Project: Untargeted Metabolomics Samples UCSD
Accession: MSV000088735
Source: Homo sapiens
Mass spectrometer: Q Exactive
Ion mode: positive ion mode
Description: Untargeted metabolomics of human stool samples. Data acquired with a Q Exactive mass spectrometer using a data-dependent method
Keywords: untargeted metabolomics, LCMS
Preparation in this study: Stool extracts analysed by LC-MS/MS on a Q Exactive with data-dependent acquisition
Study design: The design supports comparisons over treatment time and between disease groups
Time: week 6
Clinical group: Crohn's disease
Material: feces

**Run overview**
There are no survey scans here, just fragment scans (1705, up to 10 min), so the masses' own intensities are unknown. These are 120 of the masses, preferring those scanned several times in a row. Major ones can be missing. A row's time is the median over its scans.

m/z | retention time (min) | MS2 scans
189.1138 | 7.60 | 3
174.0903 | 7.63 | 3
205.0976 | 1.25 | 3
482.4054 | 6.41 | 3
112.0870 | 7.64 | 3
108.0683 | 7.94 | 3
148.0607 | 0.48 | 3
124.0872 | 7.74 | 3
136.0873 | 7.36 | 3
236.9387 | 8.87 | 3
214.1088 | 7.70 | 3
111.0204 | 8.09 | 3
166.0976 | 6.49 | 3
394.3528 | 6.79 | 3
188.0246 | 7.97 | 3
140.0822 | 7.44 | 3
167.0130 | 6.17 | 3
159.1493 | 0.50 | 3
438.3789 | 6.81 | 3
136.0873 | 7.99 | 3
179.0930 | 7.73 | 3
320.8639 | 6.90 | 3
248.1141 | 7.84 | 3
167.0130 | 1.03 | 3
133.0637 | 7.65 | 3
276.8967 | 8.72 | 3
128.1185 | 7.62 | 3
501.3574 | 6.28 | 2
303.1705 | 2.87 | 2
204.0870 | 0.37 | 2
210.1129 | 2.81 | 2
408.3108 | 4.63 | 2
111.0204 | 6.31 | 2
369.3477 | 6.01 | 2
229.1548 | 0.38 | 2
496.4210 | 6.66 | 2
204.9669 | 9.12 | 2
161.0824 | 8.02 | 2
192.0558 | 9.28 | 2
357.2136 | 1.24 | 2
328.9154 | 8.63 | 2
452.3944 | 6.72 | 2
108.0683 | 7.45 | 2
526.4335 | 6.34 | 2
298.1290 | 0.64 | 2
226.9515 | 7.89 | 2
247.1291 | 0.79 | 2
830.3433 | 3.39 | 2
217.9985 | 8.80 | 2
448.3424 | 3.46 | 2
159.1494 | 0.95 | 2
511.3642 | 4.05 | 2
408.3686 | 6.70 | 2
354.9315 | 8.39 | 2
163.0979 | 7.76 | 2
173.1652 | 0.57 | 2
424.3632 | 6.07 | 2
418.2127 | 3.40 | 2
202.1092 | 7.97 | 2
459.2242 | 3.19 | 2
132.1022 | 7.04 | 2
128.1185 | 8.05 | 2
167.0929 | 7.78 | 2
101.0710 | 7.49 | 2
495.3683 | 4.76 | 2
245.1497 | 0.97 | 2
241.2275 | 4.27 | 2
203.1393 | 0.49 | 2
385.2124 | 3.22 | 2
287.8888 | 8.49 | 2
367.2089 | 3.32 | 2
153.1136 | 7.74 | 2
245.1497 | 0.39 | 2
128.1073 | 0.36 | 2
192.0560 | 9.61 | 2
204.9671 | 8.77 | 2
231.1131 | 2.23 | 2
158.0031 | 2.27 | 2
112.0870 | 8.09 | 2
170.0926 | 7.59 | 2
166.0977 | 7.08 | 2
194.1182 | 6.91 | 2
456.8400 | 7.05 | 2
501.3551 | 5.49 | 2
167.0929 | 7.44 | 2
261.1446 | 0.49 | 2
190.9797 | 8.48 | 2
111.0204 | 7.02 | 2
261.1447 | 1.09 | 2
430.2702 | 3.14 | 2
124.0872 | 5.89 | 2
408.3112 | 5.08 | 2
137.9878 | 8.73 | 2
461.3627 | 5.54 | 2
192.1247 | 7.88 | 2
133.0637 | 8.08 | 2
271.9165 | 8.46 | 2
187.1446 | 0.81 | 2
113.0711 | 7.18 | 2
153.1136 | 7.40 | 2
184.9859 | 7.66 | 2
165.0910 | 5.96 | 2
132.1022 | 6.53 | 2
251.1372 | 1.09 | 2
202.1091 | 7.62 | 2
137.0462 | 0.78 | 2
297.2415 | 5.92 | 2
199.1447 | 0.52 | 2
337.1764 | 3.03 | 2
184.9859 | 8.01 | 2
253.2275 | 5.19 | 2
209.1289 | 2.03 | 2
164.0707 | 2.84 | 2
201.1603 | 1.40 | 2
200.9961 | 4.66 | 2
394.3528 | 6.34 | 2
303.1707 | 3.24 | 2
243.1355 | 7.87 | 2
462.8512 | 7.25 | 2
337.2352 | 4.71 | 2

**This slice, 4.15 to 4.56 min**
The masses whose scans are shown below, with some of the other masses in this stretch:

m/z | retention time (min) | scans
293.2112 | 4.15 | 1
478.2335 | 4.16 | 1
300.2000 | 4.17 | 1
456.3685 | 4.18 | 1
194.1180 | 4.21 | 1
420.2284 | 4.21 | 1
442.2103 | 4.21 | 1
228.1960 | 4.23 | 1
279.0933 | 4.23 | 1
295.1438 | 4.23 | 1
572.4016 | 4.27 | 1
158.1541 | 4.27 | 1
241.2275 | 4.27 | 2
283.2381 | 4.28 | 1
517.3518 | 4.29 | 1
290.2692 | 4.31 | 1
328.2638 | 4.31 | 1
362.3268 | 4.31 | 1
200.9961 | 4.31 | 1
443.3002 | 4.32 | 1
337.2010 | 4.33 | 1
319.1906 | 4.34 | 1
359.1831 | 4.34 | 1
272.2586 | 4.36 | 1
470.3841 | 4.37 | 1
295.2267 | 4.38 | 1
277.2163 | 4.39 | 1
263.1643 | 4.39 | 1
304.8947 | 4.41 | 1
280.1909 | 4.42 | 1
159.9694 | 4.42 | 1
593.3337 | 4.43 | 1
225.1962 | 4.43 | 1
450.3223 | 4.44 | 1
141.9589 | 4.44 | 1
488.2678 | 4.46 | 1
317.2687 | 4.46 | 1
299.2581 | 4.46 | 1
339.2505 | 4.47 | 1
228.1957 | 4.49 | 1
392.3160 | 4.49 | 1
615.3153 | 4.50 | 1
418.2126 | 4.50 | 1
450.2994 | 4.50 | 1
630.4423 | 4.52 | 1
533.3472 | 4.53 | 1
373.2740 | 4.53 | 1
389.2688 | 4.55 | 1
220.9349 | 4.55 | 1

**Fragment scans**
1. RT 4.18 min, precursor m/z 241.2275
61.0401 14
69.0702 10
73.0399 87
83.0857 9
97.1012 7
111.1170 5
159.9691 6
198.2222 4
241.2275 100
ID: Likely formula C14H28N2O ([M+H]+, ion C14H29N2O+). Estimated probability 0.88.
Peak assignments:
- 69.0702: C5H9+ (C9H20N2O lost)
- 73.0399: C2H5N2O+ (C12H24 lost)
- 83.0857: C6H11+ (C8H18N2O lost)
- 97.1012: C7H13+ (C7H16N2O lost)
- 111.1170: C8H15+ (C6H14N2O lost)
- 198.2222: C13H28N+ (HNCO lost)
- 241.2275: C14H29N2O+ precursor
Possible structures for C14H28N2O [M+H]+ (probability):
- 4-undecylimidazolidin-2-one, CCCCCCCCCCCC1CNC(=O)N1, p=8%
- 5,5-dipentyl-1,3-diazinan-2-one, CCCCCC1(CCCCC)CNC(=O)NC1, p=7%
- 4,5,6-tri(propan-2-yl)-1,3-diazepan-2-one, CC(C)C1CNC(=O)NC(C(C)C)C1C(C)C, p=4%
- CCCCCC1(CCCCC)CCNC(=O)N1 (in silico), p=3%
- something else, p=78%

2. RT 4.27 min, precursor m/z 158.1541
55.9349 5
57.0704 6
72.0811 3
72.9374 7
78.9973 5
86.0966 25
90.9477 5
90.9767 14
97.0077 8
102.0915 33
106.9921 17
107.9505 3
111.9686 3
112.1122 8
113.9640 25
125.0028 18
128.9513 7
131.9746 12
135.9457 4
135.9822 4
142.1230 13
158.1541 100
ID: Ion formula C9H20NO+; adduct and structure open.

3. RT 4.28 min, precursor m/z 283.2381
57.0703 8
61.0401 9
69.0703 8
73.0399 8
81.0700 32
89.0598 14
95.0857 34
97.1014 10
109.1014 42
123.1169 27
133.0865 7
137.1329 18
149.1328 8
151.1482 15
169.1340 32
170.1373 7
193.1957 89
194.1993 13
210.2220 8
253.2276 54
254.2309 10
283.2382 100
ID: Likely formula C16H30N2O2 ([M+H]+, ion C16H31N2O2+). Estimated probability 0.84.
Peak assignments:
- 57.0703: C4H9+
- 69.0703: C5H9+
- 73.0399: C2H5N2O+
- 81.0700: C6H9+
- 95.0857: C7H11+ (C9H20N2O2 lost)
- 97.1014: C7H13+ (C9H18N2O2 lost)
- 109.1014: C8H13+ (C8H18N2O2 lost)
- 123.1169: C9H15+ (C7H16N2O2 lost)
- 137.1329: C10H17+ (C6H14N2O2 lost)
- 149.1328: C11H17+ (C5H14N2O2 lost)
- 151.1482: C11H19+ (C5H12N2O2 lost)
- 169.1340: C9H17N2O+ (C7H14O lost)
- 193.1957: C14H25+ (C2H6N2O2 lost)
- 210.2220: C14H28N+ (C2H3NO2 lost)
- 253.2276: C15H29N2O+ (CH2O lost)
- 283.2382: C16H31N2O2+ precursor

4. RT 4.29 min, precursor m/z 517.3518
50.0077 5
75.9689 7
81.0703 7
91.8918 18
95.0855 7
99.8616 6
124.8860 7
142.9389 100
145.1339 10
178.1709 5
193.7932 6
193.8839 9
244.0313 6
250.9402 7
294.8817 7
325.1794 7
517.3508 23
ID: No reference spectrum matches. No confident formula. Small ions: 145.1339 C7H17N2O+, 95.0855 C7H11+, 81.0703 C6H9+.

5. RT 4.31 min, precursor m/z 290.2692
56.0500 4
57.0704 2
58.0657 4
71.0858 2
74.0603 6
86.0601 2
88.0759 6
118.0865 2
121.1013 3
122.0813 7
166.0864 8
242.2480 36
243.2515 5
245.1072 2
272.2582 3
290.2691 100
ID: Likely formula C16H35NO3 ([M+H]+, ion C16H36NO3+). Estimated probability 0.88. Class: Organonitrogen compounds.
Peak assignments:
- 56.0500: C3H6N+
- 57.0704: C4H9+
- 58.0657: C3H8N+
- 71.0858: C5H11+
- 74.0603: C3H8NO+
- 86.0601: C4H8NO+
- 88.0759: C4H10NO+
- 118.0865: C5H12NO2+ (C11H24O lost)
- 121.1013: C9H13+
- 122.0813: C4H12NO3+ (C12H24 lost)
- 242.2480: C15H32NO+ (CH4O2 lost)
- 272.2582: C16H34NO2+ (H2O lost)
- 290.2691: C16H36NO3+ precursor
Possible structures for C16H35NO3 [M+H]+ (probability):
- N,N-bis(2-hydroxyethyl)dodecan-1-amine oxide, CCCCCCCCCCCC[N+]([O-])(CCO)CCO, p=49%
- something else, p=51%

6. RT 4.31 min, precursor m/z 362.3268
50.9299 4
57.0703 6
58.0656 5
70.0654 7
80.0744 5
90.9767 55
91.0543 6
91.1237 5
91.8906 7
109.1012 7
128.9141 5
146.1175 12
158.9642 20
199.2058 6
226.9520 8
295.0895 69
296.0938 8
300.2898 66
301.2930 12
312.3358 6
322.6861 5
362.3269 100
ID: Ion formula probably C20H44NO4+.

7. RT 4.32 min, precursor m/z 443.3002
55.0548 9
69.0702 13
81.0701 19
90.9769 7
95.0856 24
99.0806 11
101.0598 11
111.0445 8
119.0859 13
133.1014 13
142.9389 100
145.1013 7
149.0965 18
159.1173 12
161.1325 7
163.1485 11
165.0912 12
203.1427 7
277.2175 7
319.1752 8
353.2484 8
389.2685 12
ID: Ion formula probably C24H43O7+. This ion alone may not settle the call. Estimated probability 0.56.
Peak assignments:
- 55.0548: C4H7+
- 69.0702: C5H9+
- 81.0701: C6H9+
- 95.0856: C7H11+
- 99.0806: C6H11O+
- 101.0598: C5H9O2+
- 111.0445: C6H7O2+
- 119.0859: C9H11+
- 133.1014: C10H13+
- 145.1013: C11H13+
- 149.0965: C10H13O+
- 159.1173: C12H15+
- 161.1325: C12H17+
- 163.1485: C12H19+
- 165.0912: C10H13O2+
- 203.1427: C14H19O+
- 277.2175: C18H29O2+ (C6H14O5 lost)
- 319.1752: C15H27O7+ (C9H16 lost)
- 353.2484: C24H33O2+
- 389.2685: C24H37O4+ (3 H2O lost)

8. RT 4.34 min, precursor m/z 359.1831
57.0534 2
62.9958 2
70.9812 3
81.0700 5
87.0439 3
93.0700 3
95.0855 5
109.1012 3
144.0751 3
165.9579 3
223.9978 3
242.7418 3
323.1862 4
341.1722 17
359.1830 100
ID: Ion formula probably C19H28NaO5+. Estimated probability 0.79.
Peak assignments:
- 81.0700: C6H9+
- 87.0439: C4H7O2+
- 93.0700: C7H9+
- 95.0855: C7H11+
- 109.1012: C8H13+
- 323.1862: C18H27O5+ (CHNa lost)
- 341.1722: C19H26NaO4+ (H2O lost)
- 359.1830: C19H28NaO5+ precursor

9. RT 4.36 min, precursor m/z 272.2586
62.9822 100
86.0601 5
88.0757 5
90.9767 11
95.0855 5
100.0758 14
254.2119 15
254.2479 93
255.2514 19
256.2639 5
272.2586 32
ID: Ion formula C16H34NO2+; adduct and structure open. Much of the strong signal is not assigned to this ion.

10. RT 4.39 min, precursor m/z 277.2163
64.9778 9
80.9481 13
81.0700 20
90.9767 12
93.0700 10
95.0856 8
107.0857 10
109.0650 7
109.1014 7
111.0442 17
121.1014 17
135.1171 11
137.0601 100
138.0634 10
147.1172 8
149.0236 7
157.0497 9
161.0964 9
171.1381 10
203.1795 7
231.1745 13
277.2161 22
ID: Tentatively the lipid FA 18:3;O (C18H30O3, [M+H-H2O]+). This scan alone may not settle the call. Estimated probability 0.66.
Peak assignments:
- 81.0700: C6H9+ (C12H20O2 lost)
- 93.0700: C7H9+ (C11H20O2 lost)
- 95.0856: C7H11+ (C11H18O2 lost)
- 107.0857: C8H11+ (C10H18O2 lost)
- 109.0650: C7H9O+ (C11H20O lost)
- 109.1014: C8H13+ (C10H16O2 lost)
- 111.0442: C6H7O2+ (C12H22 lost)
- 121.1014: C9H13+ (C9H16O2 lost)
- 135.1171: C10H15+ (C8H14O2 lost)
- 137.0601: C8H9O2+ (C10H20 lost)
- 147.1172: C11H15+ (C7H14O2 lost)
- 161.0964: C11H13O+ (C7H16O lost)
- 171.1381: C10H19O2+ (C8H10 lost)
- 203.1795: C15H23+ (C3H6O2 lost)
- 231.1745: C16H23O+ (C2H6O lost)
- 277.2161: C18H29O2+ precursor

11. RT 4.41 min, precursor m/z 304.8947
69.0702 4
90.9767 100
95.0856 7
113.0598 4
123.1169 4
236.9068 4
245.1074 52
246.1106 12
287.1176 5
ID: Reads as inorganic or metal-containing ion. This scan alone may not settle the call. Estimated probability 0.78.

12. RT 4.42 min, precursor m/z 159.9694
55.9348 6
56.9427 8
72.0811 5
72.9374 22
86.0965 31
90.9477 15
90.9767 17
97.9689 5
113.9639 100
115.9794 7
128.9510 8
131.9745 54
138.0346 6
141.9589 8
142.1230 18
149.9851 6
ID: Reads as inorganic or metal-containing ion. Estimated probability 0.80.

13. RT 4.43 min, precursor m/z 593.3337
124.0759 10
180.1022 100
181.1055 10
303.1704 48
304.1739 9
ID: [M+H]+ of C33H44N4O6; best candidate, uncertain: Urobilinogen, CCC1=C(C)C(Cc2[nH]c(Cc3[nH]c(CC4NC(=O)C(C)=C4CC)c(C)c3CCC(=O)O)c(CCC(=O)O)c2C)NC1=O. Estimated probability 0.65.
Peak assignments:
- 124.0759: C7H10NO+
- 180.1022: C10H14NO2+
- 303.1704: C17H23N2O3+
Possible structures for C33H44N4O6 [M+H]+ (probability):
- Urobilinogen, CCC1=C(C)C(Cc2[nH]c(Cc3[nH]c(CC4NC(=O)C(C)=C4CC)c(C)c3CCC(=O)O)c(CCC(=O)O)c2C)NC1=O, p=65%
- CCC1=C(C)C(Cc2[nH]c(Cc3[nH]c(CC4NC(=O)C(CC)=C4C)c(C)c3CCC(=O)O)c(CCC(=O)O)c2C)NC1=O, p=6%
- something else, p=29%

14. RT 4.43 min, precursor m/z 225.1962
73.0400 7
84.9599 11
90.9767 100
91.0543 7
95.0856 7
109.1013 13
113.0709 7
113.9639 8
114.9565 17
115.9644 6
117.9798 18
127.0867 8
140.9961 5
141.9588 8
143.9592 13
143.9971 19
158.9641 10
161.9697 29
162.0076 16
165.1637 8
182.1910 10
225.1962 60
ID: Ion formula probably C13H25N2O+. The call may need more than this one scan. Much of the strong signal is not assigned to this ion.

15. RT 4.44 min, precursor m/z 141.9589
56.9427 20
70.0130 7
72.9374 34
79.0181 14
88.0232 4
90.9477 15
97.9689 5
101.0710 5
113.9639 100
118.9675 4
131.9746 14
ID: Reads as inorganic or metal-containing ion. Estimated probability 0.80.

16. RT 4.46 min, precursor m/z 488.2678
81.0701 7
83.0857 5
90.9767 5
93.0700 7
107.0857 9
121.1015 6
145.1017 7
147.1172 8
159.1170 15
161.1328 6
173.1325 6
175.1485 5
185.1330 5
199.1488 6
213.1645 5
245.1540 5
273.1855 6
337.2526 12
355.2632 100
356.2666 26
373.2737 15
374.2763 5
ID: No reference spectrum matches. No confident formula. Small ions: 173.1325 C13H17+, 161.1328 C12H17+, 159.1170 C12H15+, 147.1172 C11H15+, 145.1017 C11H13+, 121.1015 C9H13+, 107.0857 C8H11+, 93.0700 C7H9+, 83.0857 C6H11+, 81.0701 C6H9+.

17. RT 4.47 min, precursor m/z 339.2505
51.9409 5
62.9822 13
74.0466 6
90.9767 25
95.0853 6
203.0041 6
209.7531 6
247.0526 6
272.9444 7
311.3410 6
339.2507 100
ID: Ion formula C18H36NaO4+; adduct and structure open. This ion alone may not settle the call.

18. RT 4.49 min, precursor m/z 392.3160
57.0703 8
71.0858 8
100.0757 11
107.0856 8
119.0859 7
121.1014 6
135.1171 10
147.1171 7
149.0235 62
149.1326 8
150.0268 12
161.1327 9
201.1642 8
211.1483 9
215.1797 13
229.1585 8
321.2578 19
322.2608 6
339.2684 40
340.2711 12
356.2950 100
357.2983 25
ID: [M+H]+ of C24H41NO3; a weak lead is CC(CCC(N)=O)C1CCC2C3CCC4CC(O)CCC4(C)C3CC(O)C12C or something close to it. Estimated probability 0.52.
Peak assignments:
- 57.0703: C4H9+
- 71.0858: C5H11+
- 100.0757: C5H10NO+
- 107.0856: C8H11+
- 119.0859: C9H11+
- 121.1014: C9H13+
- 135.1171: C10H15+
- 147.1171: C11H15+
- 149.0235: C8H5O3+
- 149.1326: C11H17+
- 161.1327: C12H17+
- 201.1642: C15H21+ (C9H21NO3 lost)
- 211.1483: C16H19+
- 215.1797: C16H23+ (C8H19NO3 lost)
- 321.2578: C24H33+
- 339.2684: C24H35O+ (2 H2O + NH3 lost)
- 356.2950: C24H38NO+ (2 H2O lost)
Possible structures for C24H41NO3 [M+H]+ (probability):
- CC(CCC(N)=O)C1CCC2C3CCC4CC(O)CCC4(C)C3CC(O)C12C, p=38%
- CC(CCC(N)=O)C1CCC2C3C(O)CC4CC(O)CCC4(C)C3CCC12C, p=11%
- something else, p=51%

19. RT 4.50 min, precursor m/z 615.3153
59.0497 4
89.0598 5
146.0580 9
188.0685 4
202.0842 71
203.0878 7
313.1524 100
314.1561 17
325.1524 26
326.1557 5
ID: Elutes with scan 13, and together they fit one molecule, C33H44N4O6, as [M+H]+ there and [M+Na]+ here. [M+Na]+ of C33H44N4O6, probably Urobilinogen, CCC1=C(C)C(Cc2[nH]c(Cc3[nH]c(CC4NC(=O)C(C)=C4CC)c(C)c3CCC(=O)O)c(CCC(=O)O)c2C)NC1=O. Estimated probability 0.72.
Peak assignments:
- 59.0497: C3H7O+
- 146.0580: C7H9NNaO+
- 188.0685: C9H11NNaO2+
- 202.0842: C10H13NNaO2+
- 313.1524: C16H22N2NaO3+
- 325.1524: C17H22N2NaO3+
Possible structures for C33H44N4O6 [M+Na]+ (probability):
- Urobilinogen, CCC1=C(C)C(Cc2[nH]c(Cc3[nH]c(CC4NC(=O)C(C)=C4CC)c(C)c3CCC(=O)O)c(CCC(=O)O)c2C)NC1=O, p=72%
- CCC1=C(C)C(Cc2[nH]c(Cc3[nH]c(CC4NC(=O)C(CC)=C4C)c(C)c3CCC(=O)O)c(CCC(=O)O)c2C)NC1=O, p=8%
- something else, p=20%

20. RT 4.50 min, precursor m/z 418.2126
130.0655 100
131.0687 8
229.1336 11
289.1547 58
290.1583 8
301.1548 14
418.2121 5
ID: Likely formula C25H27N3O3 ([M+H]+, ion C25H28N3O3+). Estimated probability 0.89.
Peak assignments:
- 130.0655: C9H8N+
- 229.1336: C14H17N2O+ (C11H11NO2 lost)
- 289.1547: C16H21N2O3+ (C9H7N lost)
- 301.1548: C17H21N2O3+ (C8H7N lost)
- 418.2121: C25H28N3O3+ precursor

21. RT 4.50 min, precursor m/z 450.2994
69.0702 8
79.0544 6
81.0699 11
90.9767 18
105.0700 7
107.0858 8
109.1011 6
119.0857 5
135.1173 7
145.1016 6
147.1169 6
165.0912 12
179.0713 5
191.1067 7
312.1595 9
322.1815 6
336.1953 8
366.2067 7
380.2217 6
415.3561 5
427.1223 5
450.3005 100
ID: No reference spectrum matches. No confident formula. Small ions: 147.1169 C11H15+, 145.1016 C11H13+, 135.1173 C10H15+, 119.0857 C9H11+, 109.1011 C8H13+, 107.0858 C8H11+, 105.0700 C8H9+, 81.0699 C6H9+, 79.0544 C6H7+, 69.0702 C5H9+.

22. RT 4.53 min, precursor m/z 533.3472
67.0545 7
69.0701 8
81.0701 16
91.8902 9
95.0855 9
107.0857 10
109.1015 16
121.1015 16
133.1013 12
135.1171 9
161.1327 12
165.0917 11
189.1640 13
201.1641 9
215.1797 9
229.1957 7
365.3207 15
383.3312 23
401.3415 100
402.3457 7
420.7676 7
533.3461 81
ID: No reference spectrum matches. Candidate ion formulas, none certain: C31H49O7+, score 0.83. If right, neutral C31H48O7, [M+H]+. Under C31H49O7+: assigned ions: 401.3415 C27H45O2+, 383.3312 C27H43O+, 365.3207 C27H41+, 229.1957 C17H25+, 215.1797 C16H23+, 201.1641 C15H21+, 189.1640 C14H21+, 165.0917 C10H13O2+, 161.1327 C12H17+, 135.1171 C10H15+, 133.1013 C10H13+, 121.1015 C9H13+, 109.1015 C8H13+, 107.0857 C8H11+, 95.0855 C7H11+, 81.0701 C6H9+, 69.0701 C5H9+, 67.0545 C5H7+.

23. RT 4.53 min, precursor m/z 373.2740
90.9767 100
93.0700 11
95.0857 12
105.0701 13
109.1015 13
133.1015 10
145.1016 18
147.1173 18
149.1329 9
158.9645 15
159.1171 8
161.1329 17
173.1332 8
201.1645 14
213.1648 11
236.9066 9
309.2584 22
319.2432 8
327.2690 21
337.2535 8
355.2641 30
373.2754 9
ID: Ion formula C24H37O3+; adduct and structure open. Estimated probability 0.99. Class: Steroids and steroid derivatives. Possibly formed in the source.
Peak assignments:
- 93.0700: C7H9+
- 95.0857: C7H11+
- 105.0701: C8H9+
- 109.1015: C8H13+
- 133.1015: C10H13+
- 145.1016: C11H13+
- 147.1173: C11H15+
- 149.1329: C11H17+
- 159.1171: C12H15+
- 161.1329: C12H17+
- 173.1332: C13H17+
- 201.1645: C15H21+ (C9H16O3 lost)
- 213.1648: C16H21+ (C8H16O3 lost)
- 309.2584: C23H33+ (CH2O2 + H2O lost)
- 319.2432: C24H31+ (3 H2O lost)
- 327.2690: C23H35O+ (CH2O2 lost)
- 337.2535: C24H33O+ (2 H2O lost)
- 355.2641: C24H35O2+ (H2O lost)
- 373.2754: C24H37O3+ precursor

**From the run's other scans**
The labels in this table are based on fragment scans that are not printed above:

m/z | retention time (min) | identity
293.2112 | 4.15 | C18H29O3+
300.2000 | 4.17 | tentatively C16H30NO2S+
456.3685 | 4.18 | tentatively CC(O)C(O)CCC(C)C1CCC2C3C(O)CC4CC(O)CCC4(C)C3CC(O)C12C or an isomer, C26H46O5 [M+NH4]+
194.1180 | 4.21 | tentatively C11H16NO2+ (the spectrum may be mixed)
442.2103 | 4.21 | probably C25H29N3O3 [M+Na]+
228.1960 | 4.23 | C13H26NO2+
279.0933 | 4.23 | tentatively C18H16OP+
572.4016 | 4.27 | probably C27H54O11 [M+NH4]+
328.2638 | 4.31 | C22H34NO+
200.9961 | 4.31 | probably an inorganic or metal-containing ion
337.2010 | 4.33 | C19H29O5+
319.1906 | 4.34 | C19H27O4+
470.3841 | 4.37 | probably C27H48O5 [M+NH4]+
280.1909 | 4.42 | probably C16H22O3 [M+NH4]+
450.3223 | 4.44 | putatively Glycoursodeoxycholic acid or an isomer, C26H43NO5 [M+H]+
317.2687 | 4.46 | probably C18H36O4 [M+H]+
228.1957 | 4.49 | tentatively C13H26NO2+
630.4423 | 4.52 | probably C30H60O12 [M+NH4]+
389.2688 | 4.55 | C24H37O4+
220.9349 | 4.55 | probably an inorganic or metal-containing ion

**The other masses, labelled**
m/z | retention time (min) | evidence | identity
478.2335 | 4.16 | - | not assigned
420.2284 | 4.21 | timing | probably [M+H]+ of the molecule that gives 442.2103 (C25H29N3O3)
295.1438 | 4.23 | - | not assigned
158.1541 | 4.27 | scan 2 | probably C9H20NO+
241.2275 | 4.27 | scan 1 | probably C14H28N2O [M+H]+
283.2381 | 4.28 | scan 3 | probably C16H30N2O2 [M+H]+
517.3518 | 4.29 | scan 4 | not assigned
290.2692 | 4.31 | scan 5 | probably C16H35NO3 [M+H]+
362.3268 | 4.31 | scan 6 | tentatively C20H44NO4+
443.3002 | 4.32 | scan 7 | tentatively C24H43O7+
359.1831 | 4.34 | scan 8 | tentatively C19H28NaO5+
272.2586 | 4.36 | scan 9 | probably C16H34NO2+ (the spectrum may be mixed)
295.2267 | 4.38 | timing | probably [M+H]+ of the molecule that gives 277.2163 (tentatively FA 18:3;O)
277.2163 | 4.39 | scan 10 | tentatively FA 18:3;O, C18H30O3 [M+H-H2O]+
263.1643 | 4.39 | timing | probably [M+H]+ of the molecule that gives 280.1909 (C16H22O3)
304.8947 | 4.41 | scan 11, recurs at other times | probably an inorganic or metal-containing ion (perhaps background, or a peak's tail)
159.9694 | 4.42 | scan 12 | probably an inorganic or metal-containing ion
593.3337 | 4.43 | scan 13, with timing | probably [M+H]+ of the molecule that gives 615.3153 (likely Urobilinogen)
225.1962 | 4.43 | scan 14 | tentatively C13H25N2O+ (the spectrum may be mixed)
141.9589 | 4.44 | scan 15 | probably an inorganic or metal-containing ion
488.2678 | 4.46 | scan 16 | not assigned
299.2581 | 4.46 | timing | probably [M+H-H2O]+ of the molecule that gives 317.2687 (C18H36O4)
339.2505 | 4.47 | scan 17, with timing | probably [M+Na]+ of the molecule that gives 317.2687 (C18H36O4)
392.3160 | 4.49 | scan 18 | tentatively CC(CCC(N)=O)C1CCC2C3CCC4CC(O)CCC4(C)C3CC(O)C12C or an isomer, C24H41NO3 [M+H]+
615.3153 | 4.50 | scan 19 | likely Urobilinogen, C33H44N4O6 [M+Na]+
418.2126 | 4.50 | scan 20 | probably C25H27N3O3 [M+H]+
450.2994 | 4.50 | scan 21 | not assigned
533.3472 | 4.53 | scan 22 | not assigned
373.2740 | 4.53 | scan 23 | C24H37O3+

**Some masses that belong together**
- At 4.21 min, 2 masses probably come from one molecule, C25H29N3O3: 442.2103 [M+Na]+ and 420.2284 [M+H]+.
- At 4.39 min, 2 masses probably come from one molecule, tentatively FA 18:3;O (C18H30O3): 277.2163 [M+H-H2O]+ and 295.2267 [M+H]+.
- At 4.42 min, 2 masses probably come from one molecule, C16H22O3: 280.1909 [M+NH4]+ and 263.1643 [M+H]+.
- At 4.46 min, 3 masses probably come from one molecule, C18H36O4: 317.2687 [M+H]+, 339.2505 [M+Na]+ and 299.2581 [M+H-H2O]+.
- At 4.50 min, 2 masses probably come from one molecule, likely Urobilinogen (C33H44N4O6): 615.3153 [M+Na]+ and 593.3337 [M+H]+.